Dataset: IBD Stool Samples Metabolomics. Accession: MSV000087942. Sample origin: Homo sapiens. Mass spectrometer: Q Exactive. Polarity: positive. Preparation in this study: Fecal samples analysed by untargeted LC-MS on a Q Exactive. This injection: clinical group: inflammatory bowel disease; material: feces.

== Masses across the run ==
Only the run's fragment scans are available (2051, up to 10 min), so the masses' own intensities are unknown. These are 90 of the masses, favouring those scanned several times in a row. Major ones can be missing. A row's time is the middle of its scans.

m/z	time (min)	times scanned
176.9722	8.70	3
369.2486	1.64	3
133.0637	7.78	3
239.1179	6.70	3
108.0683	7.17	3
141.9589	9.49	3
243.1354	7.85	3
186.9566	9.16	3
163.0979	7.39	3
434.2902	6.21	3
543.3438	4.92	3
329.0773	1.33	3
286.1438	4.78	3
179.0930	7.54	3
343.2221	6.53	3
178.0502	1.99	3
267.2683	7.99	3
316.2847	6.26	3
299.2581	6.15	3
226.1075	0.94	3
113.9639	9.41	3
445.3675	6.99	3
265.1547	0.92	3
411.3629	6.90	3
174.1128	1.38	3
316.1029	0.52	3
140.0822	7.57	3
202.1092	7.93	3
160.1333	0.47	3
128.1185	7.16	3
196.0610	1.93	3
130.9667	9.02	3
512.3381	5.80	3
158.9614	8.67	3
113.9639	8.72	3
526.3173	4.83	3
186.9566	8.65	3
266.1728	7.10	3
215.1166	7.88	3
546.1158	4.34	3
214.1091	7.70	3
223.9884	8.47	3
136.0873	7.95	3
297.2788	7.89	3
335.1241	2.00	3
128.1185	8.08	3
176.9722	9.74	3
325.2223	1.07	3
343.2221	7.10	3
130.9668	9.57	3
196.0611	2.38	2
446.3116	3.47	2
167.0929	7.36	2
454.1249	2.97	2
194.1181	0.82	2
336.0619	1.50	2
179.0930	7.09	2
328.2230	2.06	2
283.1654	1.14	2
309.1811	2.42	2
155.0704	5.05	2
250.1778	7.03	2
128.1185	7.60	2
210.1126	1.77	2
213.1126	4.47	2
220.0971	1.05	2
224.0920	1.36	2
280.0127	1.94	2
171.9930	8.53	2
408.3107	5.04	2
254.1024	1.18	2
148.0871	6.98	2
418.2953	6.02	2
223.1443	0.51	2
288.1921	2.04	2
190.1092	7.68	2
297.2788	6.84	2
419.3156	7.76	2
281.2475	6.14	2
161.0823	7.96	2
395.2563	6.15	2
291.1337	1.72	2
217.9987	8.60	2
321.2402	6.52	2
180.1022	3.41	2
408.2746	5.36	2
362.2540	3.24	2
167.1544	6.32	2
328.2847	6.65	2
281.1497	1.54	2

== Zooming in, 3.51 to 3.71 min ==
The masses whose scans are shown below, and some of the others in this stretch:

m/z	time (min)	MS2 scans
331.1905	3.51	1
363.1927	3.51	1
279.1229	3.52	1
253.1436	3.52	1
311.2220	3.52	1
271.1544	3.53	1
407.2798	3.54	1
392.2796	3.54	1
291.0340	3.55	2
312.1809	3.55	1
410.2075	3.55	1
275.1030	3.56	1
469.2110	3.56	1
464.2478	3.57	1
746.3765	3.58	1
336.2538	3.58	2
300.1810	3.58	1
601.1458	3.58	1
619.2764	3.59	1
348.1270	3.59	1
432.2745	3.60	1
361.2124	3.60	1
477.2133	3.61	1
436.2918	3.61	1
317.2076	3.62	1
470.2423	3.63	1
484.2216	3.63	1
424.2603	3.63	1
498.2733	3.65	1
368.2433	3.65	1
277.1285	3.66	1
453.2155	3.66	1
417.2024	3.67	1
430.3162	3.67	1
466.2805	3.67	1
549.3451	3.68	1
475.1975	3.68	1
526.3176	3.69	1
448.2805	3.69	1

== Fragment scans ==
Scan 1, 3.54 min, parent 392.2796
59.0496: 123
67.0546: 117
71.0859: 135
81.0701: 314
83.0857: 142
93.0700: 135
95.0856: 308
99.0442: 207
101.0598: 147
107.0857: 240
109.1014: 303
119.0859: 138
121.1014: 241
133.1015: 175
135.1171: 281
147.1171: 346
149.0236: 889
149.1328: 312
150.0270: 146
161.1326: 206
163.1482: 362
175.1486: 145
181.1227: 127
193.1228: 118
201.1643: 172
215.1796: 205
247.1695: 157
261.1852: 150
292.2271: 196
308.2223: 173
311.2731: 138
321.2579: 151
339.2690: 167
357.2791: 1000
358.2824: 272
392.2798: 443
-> Ion formula probably C23H38NO4+. Another ion of the same compound would help confirm this.
Assigned peaks: 59.0496 = C3H7O+; 67.0546 = C5H7+; 71.0859 = C5H11+; 81.0701 = C6H9+; 83.0857 = C6H11+; 93.0700 = C7H9+; 95.0856 = C7H11+; 99.0442 = C5H7O2+; 101.0598 = C5H9O2+; 107.0857 = C8H11+; 109.1014 = C8H13+; 119.0859 = C9H11+; 121.1014 = C9H13+; 133.1015 = C10H13+; 135.1171 = C10H15+; 147.1171 = C11H15+; 149.0236 = C8H5O3+; 149.1328 = C11H17+; 161.1326 = C12H17+; 163.1482 = C12H19+; 175.1486 = C13H19+; 181.1227 = C11H17O2+; 193.1228 = C12H17O2+; 201.1643 = C15H21+; 215.1796 = C16H23+; 247.1695 = C16H23O2+; 261.1852 = C17H25O2+; 292.2271 = C18H30NO2+; 308.2223 = C18H30NO3+; 392.2798 = C23H38NO4+ precursor

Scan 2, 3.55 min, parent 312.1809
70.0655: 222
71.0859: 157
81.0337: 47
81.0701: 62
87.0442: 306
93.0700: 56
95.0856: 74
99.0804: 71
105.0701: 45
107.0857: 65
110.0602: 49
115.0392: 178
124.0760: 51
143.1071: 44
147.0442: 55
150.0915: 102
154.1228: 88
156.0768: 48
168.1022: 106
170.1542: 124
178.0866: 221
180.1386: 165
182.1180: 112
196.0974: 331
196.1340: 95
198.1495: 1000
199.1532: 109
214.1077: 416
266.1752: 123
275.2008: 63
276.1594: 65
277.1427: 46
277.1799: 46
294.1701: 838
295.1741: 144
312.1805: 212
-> Composition C16H26NO5+; not identified further.
Assigned peaks: 70.0655 = C4H8N+; 71.0859 = C5H11+; 81.0337 = C5H5O+; 81.0701 = C6H9+; 87.0442 = C4H7O2+; 93.0700 = C7H9+; 95.0856 = C7H11+; 99.0804 = C6H11O+; 105.0701 = C8H9+; 107.0857 = C8H11+; 110.0602 = C6H8NO+; 115.0392 = C5H7O3+; 124.0760 = C7H10NO+; 143.1071 = C8H15O2+; 147.0442 = C9H7O2+; 150.0915 = C9H12NO+; 154.1228 = C9H16NO+; 168.1022 = C9H14NO2+; 170.1542 = C10H20NO+; 178.0866 = C10H12NO2+; 180.1386 = C11H18NO+; 182.1180 = C10H16NO2+; 196.0974 = C10H14NO3+; 196.1340 = C11H18NO2+; 198.1495 = C11H20NO2+; 214.1077 = C10H16NO4+; 266.1752 = C15H24NO3+; 276.1594 = C16H22NO3+; 294.1701 = C16H24NO4+; 312.1805 = C16H26NO5+ precursor

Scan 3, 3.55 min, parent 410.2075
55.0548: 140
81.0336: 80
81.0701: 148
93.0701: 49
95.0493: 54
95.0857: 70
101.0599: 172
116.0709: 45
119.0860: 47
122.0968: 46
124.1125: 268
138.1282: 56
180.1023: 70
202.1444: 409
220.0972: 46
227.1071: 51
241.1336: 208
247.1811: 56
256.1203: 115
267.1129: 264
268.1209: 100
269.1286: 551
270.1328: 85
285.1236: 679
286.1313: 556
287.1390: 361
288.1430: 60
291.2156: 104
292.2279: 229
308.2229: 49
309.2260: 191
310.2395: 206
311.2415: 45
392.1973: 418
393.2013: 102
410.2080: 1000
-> Likely formula C23H27N3O4 ([M+H]+, ion C23H28N3O4+).
Assigned peaks: 55.0548 = C4H7+; 81.0336 = C5H5O+; 81.0701 = C6H9+; 93.0701 = C7H9+; 95.0493 = C6H7O+; 95.0857 = C7H11+; 101.0599 = C5H9O2+; 116.0709 = C5H10NO2+; 119.0860 = C9H11+; 122.0968 = C8H12N+; 124.1125 = C8H14N+; 138.1282 = C9H16N+; 180.1023 = C10H14NO2+; 202.1444 = C10H20NO3+; 220.0972 = C12H14NO3+; 227.1071 = C15H15O2+; 241.1336 = C15H17N2O+; 247.1811 = C15H23N2O+; 256.1203 = C15H16N2O2+•; 267.1129 = C16H15N2O2+; 268.1209 = C16H16N2O2+•; 269.1286 = C16H17N2O2+; 285.1236 = C16H17N2O3+; 286.1313 = C16H18N2O3+•; 287.1390 = C16H19N2O3+; 392.1973 = C23H26N3O3+; 410.2080 = C23H28N3O4+ precursor

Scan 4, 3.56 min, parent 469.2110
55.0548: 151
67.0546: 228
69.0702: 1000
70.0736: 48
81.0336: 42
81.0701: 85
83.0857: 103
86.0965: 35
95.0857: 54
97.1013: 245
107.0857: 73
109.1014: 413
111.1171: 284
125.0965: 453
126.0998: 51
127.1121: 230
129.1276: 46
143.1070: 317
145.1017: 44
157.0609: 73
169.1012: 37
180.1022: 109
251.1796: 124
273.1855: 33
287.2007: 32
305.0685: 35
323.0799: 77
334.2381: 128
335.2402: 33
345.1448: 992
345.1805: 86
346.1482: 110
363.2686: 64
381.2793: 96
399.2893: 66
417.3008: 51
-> Small ions: 157.0609 C6H9N2O3+, 143.1070 C8H15O2+, 127.1121 C8H15O+, 125.0965 C8H13O+, 111.1171 C8H15+, 109.1014 C8H13+, 107.0857 C8H11+, 97.1013 C7H13+, 95.0857 C7H11+, 83.0857 C6H11+, 81.0701 C6H9+, 69.0702 C5H9+, 67.0546 C5H7+, 55.0548 C4H7+.

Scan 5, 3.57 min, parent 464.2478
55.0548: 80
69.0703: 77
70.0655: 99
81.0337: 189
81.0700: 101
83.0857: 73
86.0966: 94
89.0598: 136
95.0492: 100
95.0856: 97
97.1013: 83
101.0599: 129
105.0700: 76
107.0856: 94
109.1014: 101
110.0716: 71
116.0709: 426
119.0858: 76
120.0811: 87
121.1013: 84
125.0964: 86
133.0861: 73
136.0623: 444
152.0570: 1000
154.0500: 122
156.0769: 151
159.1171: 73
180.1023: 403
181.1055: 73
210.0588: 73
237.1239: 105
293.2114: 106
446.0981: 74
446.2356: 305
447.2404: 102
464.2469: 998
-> Small ions: 159.1171 C12H15+, 156.0769 C6H10N3O2+, 154.0500 C7H8NO3+, 136.0623 C5H6N5+, 133.0861 C6H13O3+, 125.0964 C8H13O+, 121.1013 C9H13+, 120.0811 C8H10N+, 119.0858 C9H11+, 116.0709 C5H10NO2+, 110.0716 C5H8N3+, 109.1014 C8H13+, 107.0856 C8H11+, 105.0700 C8H9+, 101.0599 C5H9O2+, 97.1013 C7H13+, 95.0856 C7H11+, 95.0492 C6H7O+, 89.0598 C4H9O2+, 86.0966 C5H12N+, 83.0857 C6H11+, 81.0700 C6H9+, 81.0337 C5H5O+, 70.0655 C4H8N+, 69.0703 C5H9+, 55.0548 C4H7+.

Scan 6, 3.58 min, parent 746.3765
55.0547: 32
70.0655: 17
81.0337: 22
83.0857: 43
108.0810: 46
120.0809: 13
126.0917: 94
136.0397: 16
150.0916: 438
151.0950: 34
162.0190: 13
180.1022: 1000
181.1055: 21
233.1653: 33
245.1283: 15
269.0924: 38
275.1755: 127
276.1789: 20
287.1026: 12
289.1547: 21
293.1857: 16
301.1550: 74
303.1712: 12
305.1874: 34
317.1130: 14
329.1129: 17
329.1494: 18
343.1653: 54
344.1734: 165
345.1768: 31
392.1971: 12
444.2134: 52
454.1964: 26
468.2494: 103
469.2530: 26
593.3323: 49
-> Small ions: 150.0916 C9H12NO+, 126.0917 C7H12NO+.

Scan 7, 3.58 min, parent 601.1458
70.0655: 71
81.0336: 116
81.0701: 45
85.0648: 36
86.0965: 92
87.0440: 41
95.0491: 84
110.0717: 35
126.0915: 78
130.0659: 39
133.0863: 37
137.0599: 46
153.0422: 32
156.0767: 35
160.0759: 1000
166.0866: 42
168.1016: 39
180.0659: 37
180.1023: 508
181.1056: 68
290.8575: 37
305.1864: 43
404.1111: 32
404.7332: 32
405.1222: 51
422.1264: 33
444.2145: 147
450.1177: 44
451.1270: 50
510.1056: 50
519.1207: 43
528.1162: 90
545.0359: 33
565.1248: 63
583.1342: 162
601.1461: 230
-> Candidate ion formulas, none certain: C31H25N2O11+, score 0.70. Top candidate: [M+H]+ of C31H24N2O11. Under C31H25N2O11+: fragment formulas: 583.1342 C31H23N2O10+, 565.1248 C31H21N2O9+, 519.1207 C30H19N2O7+, 510.1056 C25H20NO11+, 450.1177 C24H20NO8+, 180.1023 C10H14NO2+, 166.0866 C9H12NO2+, 160.0759 C10H10NO+, 137.0599 C8H9O2+, 126.0915 C7H12NO+, 95.0491 C6H7O+, 87.0440 C4H7O2+, 86.0965 C5H12N+, 81.0701 C6H9+, 81.0336 C5H5O+, 70.0655 C4H8N+.

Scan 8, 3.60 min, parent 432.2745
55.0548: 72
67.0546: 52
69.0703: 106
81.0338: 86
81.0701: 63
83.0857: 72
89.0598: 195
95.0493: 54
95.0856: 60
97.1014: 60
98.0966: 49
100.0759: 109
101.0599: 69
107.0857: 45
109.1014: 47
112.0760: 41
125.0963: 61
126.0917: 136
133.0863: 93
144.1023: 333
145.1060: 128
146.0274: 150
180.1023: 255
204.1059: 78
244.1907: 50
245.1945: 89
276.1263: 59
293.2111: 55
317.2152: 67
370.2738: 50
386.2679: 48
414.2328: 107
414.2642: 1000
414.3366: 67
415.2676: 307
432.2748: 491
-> Composition C25H38NO5+; not identified further.
Assigned peaks: 55.0548 = C4H7+; 67.0546 = C5H7+; 69.0703 = C5H9+; 81.0338 = C5H5O+; 81.0701 = C6H9+; 83.0857 = C6H11+; 95.0493 = C6H7O+; 95.0856 = C7H11+; 97.1014 = C7H13+; 98.0966 = C6H12N+; 100.0759 = C5H10NO+; 101.0599 = C5H9O2+; 107.0857 = C8H11+; 109.1014 = C8H13+; 112.0760 = C6H10NO+; 125.0963 = C8H13O+; 126.0917 = C7H12NO+; 144.1023 = C7H14NO2+; 180.1023 = C10H14NO2+; 244.1907 = C13H26NO3+; 293.2111 = C18H29O3+; 370.2738 = C24H36NO2+; 414.2642 = C25H36NO4+; 432.2748 = C25H38NO5+ precursor

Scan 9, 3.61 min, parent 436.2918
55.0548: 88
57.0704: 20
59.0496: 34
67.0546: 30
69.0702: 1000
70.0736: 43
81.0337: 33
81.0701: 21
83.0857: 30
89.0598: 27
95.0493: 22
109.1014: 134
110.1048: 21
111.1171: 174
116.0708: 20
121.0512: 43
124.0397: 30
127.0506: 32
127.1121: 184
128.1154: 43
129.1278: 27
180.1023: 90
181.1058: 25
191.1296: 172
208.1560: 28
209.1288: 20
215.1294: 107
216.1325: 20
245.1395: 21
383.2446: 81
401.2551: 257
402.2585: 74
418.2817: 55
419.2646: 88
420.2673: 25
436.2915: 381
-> Ion formula probably C22H38N5O4+.
Assigned peaks: 55.0548 = C4H7+; 69.0702 = C5H9+; 109.1014 = C8H13+; 111.1171 = C8H15+; 121.0512 = C5H5N4+; 127.1121 = C8H15O+; 180.1023 = C10H14NO2+; 191.1296 = C10H15N4+; 215.1294 = C12H15N4+; 383.2446 = C22H31N4O2+; 401.2551 = C22H33N4O3+; 418.2817 = C22H36N5O3+; 419.2646 = C22H35N4O4+; 436.2915 = C22H38N5O4+ precursor

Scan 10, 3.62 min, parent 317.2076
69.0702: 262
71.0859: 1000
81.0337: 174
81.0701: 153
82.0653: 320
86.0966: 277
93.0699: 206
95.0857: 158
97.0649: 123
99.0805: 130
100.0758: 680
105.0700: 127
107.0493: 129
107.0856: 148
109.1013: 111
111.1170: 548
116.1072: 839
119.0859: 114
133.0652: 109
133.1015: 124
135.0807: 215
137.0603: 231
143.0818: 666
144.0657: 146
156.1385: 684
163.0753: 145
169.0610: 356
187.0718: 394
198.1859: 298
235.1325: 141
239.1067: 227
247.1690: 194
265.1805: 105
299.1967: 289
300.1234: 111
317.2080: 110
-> Best formula C15H28N2O5 as [M+H]+; not identified further.
Assigned peaks: 69.0702 = C5H9+; 71.0859 = C5H11+; 81.0337 = C5H5O+; 81.0701 = C6H9+; 82.0653 = C5H8N+; 86.0966 = C5H12N+; 93.0699 = C7H9+; 95.0857 = C7H11+; 97.0649 = C6H9O+; 99.0805 = C6H11O+; 100.0758 = C5H10NO+; 105.0700 = C8H9+; 107.0493 = C7H7O+; 107.0856 = C8H11+; 109.1013 = C8H13+; 111.1170 = C8H15+; 116.1072 = C6H14NO+; 119.0859 = C9H11+; 133.0652 = C9H9O+; 133.1015 = C10H13+; 135.0807 = C9H11O+; 137.0603 = C8H9O2+; 143.0818 = C6H11N2O2+; 144.0657 = C6H10NO3+; 156.1385 = C9H18NO+; 163.0753 = C10H11O2+; 169.0610 = C7H9N2O3+; 187.0718 = C7H11N2O4+; 198.1859 = C12H24NO+; 235.1325 = C14H19O3+; 299.1967 = C15H27N2O4+; 317.2080 = C15H29N2O5+ precursor

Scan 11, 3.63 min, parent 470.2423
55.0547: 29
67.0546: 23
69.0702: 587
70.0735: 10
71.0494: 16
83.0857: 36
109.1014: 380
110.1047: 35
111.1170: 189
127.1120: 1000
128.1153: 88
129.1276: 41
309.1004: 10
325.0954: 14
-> Ion formula probably C20H40NO9S+. Another ion of the same compound would help confirm this.
Assigned peaks: 69.0702 = C5H9+; 109.1014 = C8H13+; 111.1170 = C8H15+; 127.1120 = C8H15O+; 129.1276 = C8H17O+

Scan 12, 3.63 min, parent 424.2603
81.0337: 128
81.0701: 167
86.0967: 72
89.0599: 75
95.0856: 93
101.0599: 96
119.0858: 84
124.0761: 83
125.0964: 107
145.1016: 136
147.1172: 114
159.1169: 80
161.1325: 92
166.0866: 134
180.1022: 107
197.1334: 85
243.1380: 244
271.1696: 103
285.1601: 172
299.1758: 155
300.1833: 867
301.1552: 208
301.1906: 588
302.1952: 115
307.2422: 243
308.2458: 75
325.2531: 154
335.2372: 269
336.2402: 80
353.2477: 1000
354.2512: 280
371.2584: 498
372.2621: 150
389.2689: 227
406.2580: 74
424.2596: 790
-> Small ions: 166.0866 C9H12NO2+, 161.1325 C12H17+, 159.1169 C12H15+, 147.1172 C11H15+, 145.1016 C11H13+, 125.0964 C8H13O+, 124.0761 C7H10NO+, 119.0858 C9H11+, 101.0599 C5H9O2+, 95.0856 C7H11+, 89.0599 C4H9O2+, 86.0967 C5H12N+, 81.0701 C6H9+, 81.0337 C5H5O+. Candidate ion formulas, none certain: C25H34N3O3+, score 0.32.

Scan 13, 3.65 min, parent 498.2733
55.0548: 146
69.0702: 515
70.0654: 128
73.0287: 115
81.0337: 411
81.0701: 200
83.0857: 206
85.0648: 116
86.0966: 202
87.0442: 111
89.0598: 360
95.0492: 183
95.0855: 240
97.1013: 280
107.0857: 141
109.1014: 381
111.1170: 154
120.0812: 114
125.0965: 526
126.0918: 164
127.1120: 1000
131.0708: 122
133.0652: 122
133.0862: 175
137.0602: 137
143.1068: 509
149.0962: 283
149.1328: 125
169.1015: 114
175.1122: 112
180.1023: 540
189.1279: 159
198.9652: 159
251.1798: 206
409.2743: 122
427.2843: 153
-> Small ions: 169.1015 C13H13+, 149.1328 C11H17+, 149.0962 C10H13O+, 143.1068 C8H15O2+, 137.0602 C8H9O2+, 133.0862 C6H13O3+, 131.0708 C6H11O3+, 127.1120 C8H15O+, 126.0918 C7H12NO+, 125.0965 C8H13O+, 120.0812 C8H10N+, 111.1170 C8H15+, 109.1014 C8H13+, 107.0857 C8H11+, 97.1013 C7H13+, 95.0855 C7H11+, 95.0492 C6H7O+, 89.0598 C4H9O2+, 87.0442 C4H7O2+, 86.0966 C5H12N+, 85.0648 C5H9O+, 83.0857 C6H11+, 81.0701 C6H9+, 81.0337 C5H5O+, 73.0287 C3H5O2+, 70.0654 C4H8N+, 69.0702 C5H9+, 55.0548 C4H7+. Candidate ion formulas, none certain: C22H44NO9S+, score 0.30.

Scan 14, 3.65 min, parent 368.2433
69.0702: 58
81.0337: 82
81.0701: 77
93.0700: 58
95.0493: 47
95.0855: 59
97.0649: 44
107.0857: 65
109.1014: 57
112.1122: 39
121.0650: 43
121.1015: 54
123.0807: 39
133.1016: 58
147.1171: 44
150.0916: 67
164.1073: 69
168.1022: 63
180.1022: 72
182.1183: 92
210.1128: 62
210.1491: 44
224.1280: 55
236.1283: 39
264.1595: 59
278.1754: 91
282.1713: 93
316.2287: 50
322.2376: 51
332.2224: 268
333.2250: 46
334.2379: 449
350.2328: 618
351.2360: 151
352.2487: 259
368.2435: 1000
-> Composition C20H34NO5+; not identified further.
Assigned peaks: 69.0702 = C5H9+; 81.0337 = C5H5O+; 81.0701 = C6H9+; 93.0700 = C7H9+; 95.0493 = C6H7O+; 95.0855 = C7H11+; 97.0649 = C6H9O+; 107.0857 = C8H11+; 109.1014 = C8H13+; 112.1122 = C7H14N+; 121.0650 = C8H9O+; 121.1015 = C9H13+; 123.0807 = C8H11O+; 133.1016 = C10H13+; 147.1171 = C11H15+; 150.0916 = C9H12NO+; 164.1073 = C10H14NO+; 168.1022 = C9H14NO2+; 180.1022 = C10H14NO2+; 182.1183 = C10H16NO2+; 210.1128 = C11H16NO3+; 210.1491 = C12H20NO2+; 224.1280 = C12H18NO3+; 236.1283 = C13H18NO3+; 264.1595 = C15H22NO3+; 278.1754 = C16H24NO3+; 282.1713 = C15H24NO4+; 322.2376 = C19H32NO3+; 332.2224 = C20H30NO3+; 350.2328 = C20H32NO4+; 368.2435 = C20H34NO5+ precursor

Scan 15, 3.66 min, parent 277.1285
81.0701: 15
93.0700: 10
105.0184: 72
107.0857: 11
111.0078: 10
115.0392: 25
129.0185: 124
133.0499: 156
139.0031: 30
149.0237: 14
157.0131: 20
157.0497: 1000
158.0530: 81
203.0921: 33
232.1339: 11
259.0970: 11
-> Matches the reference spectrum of Triethyl citrate. Formula C12H20O7, ion [M+H]+, structure CCOC(=O)CC(O)(CC(=O)OCC)C(=O)OCC. (Organic acids and derivatives > Carboxylic acids and derivatives).
Assigned peaks: 105.0184 = C3H5O4+; 115.0392 = C5H7O3+; 129.0185 = C5H5O4+; 133.0499 = C5H9O4+; 157.0497 = C7H9O4+; 203.0921 = C9H15O5+

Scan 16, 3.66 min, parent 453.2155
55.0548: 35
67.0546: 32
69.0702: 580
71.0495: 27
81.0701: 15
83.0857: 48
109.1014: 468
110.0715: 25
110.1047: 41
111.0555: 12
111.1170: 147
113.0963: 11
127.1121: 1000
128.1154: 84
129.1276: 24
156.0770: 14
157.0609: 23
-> Small ions: 127.1121 C8H15O+, 111.1170 C8H15+, 109.1014 C8H13+, 69.0702 C5H9+.

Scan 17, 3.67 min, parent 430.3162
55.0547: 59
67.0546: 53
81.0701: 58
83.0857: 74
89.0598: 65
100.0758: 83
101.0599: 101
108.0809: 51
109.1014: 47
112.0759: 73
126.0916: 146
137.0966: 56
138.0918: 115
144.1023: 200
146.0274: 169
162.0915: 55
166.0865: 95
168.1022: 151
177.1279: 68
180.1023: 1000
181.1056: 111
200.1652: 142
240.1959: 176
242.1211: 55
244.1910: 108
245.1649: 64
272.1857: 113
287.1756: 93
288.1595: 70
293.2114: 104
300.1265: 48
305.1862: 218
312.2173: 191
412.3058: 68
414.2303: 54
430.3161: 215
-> Ion formula probably C23H44NO6+.
Assigned peaks: 55.0547 = C4H7+; 67.0546 = C5H7+; 81.0701 = C6H9+; 83.0857 = C6H11+; 100.0758 = C5H10NO+; 101.0599 = C5H9O2+; 108.0809 = C7H10N+; 109.1014 = C8H13+; 112.0759 = C6H10NO+; 126.0916 = C7H12NO+; 137.0966 = C9H13O+; 138.0918 = C8H12NO+; 144.1023 = C7H14NO2+; 162.0915 = C10H12NO+; 166.0865 = C9H12NO2+; 168.1022 = C9H14NO2+; 177.1279 = C12H17O+; 180.1023 = C10H14NO2+; 200.1652 = C11H22NO2+; 240.1959 = C14H26NO2+; 244.1910 = C13H26NO3+; 272.1857 = C14H26NO4+; 312.2173 = C17H30NO4+; 412.3058 = C23H42NO5+; 430.3161 = C23H44NO6+ precursor

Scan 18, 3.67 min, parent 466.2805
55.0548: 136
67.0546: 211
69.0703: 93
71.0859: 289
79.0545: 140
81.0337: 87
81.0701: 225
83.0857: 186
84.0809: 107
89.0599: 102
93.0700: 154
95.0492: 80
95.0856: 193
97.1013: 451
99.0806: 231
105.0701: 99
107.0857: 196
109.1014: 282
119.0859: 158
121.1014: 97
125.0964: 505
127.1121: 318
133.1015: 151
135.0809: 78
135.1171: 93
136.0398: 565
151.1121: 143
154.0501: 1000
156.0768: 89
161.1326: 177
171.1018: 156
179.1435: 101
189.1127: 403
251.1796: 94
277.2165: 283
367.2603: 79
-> Likely formula C25H39NO7 ([M+H]+, ion C25H40NO7+).
Assigned peaks: 55.0548 = C4H7+; 67.0546 = C5H7+; 69.0703 = C5H9+; 71.0859 = C5H11+; 79.0545 = C6H7+; 81.0337 = C5H5O+; 81.0701 = C6H9+; 83.0857 = C6H11+; 84.0809 = C5H10N+; 93.0700 = C7H9+; 95.0492 = C6H7O+; 95.0856 = C7H11+; 97.1013 = C7H13+; 99.0806 = C6H11O+; 105.0701 = C8H9+; 107.0857 = C8H11+; 109.1014 = C8H13+; 119.0859 = C9H11+; 121.1014 = C9H13+; 125.0964 = C8H13O+; 127.1121 = C8H15O+; 133.1015 = C10H13+; 135.0809 = C9H11O+; 135.1171 = C10H15+; 136.0398 = C7H6NO2+; 151.1121 = C10H15O+; 154.0501 = C7H8NO3+; 161.1326 = C12H17+; 171.1018 = C9H15O3+; 179.1435 = C12H19O+; 189.1127 = C9H17O4+; 251.1796 = C19H23+; 277.2165 = C18H29O2+

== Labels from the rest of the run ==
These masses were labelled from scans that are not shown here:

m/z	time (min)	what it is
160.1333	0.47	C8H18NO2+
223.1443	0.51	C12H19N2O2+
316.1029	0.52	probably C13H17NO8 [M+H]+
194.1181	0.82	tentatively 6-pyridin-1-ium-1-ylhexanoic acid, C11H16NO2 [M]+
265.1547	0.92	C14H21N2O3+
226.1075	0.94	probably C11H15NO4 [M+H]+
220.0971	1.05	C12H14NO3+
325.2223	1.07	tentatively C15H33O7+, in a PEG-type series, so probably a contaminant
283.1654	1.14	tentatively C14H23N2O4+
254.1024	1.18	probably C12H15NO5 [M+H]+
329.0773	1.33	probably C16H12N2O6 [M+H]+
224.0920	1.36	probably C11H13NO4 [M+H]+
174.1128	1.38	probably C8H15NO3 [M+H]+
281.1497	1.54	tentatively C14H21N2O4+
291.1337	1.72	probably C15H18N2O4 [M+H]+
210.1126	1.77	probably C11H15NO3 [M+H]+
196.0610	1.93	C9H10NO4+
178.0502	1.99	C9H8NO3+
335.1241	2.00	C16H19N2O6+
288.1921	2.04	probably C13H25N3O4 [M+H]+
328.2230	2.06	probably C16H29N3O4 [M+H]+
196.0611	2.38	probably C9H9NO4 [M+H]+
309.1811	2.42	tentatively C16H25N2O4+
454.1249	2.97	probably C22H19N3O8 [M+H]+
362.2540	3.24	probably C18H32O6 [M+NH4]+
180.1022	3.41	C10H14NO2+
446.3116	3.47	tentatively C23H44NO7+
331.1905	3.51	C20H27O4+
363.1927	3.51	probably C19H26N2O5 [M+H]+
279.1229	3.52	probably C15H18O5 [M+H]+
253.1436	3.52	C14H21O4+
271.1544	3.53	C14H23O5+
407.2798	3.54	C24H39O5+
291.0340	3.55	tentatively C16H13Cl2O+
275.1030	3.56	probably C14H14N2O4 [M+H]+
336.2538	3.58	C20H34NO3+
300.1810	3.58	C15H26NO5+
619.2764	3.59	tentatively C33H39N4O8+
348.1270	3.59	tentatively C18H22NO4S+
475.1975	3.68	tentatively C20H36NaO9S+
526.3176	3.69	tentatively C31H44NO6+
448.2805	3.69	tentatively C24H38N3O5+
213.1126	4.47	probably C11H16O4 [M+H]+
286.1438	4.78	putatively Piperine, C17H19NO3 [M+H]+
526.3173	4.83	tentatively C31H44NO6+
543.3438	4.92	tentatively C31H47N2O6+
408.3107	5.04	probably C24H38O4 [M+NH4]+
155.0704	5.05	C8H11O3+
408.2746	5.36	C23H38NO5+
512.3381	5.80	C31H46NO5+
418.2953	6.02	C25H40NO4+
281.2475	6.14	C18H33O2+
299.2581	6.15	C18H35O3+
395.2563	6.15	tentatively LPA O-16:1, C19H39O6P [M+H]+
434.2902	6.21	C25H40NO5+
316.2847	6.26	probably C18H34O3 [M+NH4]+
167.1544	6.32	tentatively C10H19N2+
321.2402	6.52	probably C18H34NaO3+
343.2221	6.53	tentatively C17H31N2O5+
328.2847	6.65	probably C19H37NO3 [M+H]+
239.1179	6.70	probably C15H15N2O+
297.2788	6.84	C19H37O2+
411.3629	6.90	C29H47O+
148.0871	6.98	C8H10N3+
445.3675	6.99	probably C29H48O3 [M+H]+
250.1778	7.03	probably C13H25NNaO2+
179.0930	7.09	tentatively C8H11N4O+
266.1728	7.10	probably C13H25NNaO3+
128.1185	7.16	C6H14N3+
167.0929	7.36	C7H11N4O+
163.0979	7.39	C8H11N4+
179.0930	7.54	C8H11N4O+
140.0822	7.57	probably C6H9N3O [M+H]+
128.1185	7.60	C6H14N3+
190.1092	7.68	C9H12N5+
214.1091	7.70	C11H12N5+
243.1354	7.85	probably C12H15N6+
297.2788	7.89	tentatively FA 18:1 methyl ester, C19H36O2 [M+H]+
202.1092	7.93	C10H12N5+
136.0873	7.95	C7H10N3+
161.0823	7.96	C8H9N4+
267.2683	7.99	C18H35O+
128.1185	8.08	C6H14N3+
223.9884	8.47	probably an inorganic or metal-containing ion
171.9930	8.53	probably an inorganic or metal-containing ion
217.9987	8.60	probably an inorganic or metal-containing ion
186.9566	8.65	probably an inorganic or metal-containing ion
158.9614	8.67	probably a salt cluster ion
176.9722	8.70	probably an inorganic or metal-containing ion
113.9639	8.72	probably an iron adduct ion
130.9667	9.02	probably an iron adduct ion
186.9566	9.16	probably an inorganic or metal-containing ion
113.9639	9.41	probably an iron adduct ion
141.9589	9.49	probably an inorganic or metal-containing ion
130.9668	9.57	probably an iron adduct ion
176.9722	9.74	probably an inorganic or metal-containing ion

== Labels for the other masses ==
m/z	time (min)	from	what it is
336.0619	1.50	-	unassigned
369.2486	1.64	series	likely an ethoxylated polymer, one of a series 44.026 Da apart in neutral mass
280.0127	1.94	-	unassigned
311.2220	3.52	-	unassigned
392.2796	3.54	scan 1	tentatively C23H38NO4+
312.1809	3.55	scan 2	C16H26NO5+
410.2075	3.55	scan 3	probably C23H27N3O4 [M+H]+
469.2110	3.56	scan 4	unassigned
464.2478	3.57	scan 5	unassigned
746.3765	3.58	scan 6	unassigned
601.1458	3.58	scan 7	unassigned
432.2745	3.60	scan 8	C25H38NO5+
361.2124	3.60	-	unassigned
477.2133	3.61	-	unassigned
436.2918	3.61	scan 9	tentatively C22H38N5O4+
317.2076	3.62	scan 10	probably C15H28N2O5 [M+H]+
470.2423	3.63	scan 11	tentatively C20H40NO9S+
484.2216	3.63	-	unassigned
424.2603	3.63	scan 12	unassigned
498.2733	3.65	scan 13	unassigned
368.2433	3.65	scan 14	C20H34NO5+
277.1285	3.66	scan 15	putatively Triethyl citrate, C12H20O7 [M+H]+, usually a lab contaminant
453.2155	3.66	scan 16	unassigned
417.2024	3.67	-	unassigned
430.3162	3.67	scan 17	tentatively C23H44NO6+
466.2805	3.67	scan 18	probably C25H39NO7 [M+H]+
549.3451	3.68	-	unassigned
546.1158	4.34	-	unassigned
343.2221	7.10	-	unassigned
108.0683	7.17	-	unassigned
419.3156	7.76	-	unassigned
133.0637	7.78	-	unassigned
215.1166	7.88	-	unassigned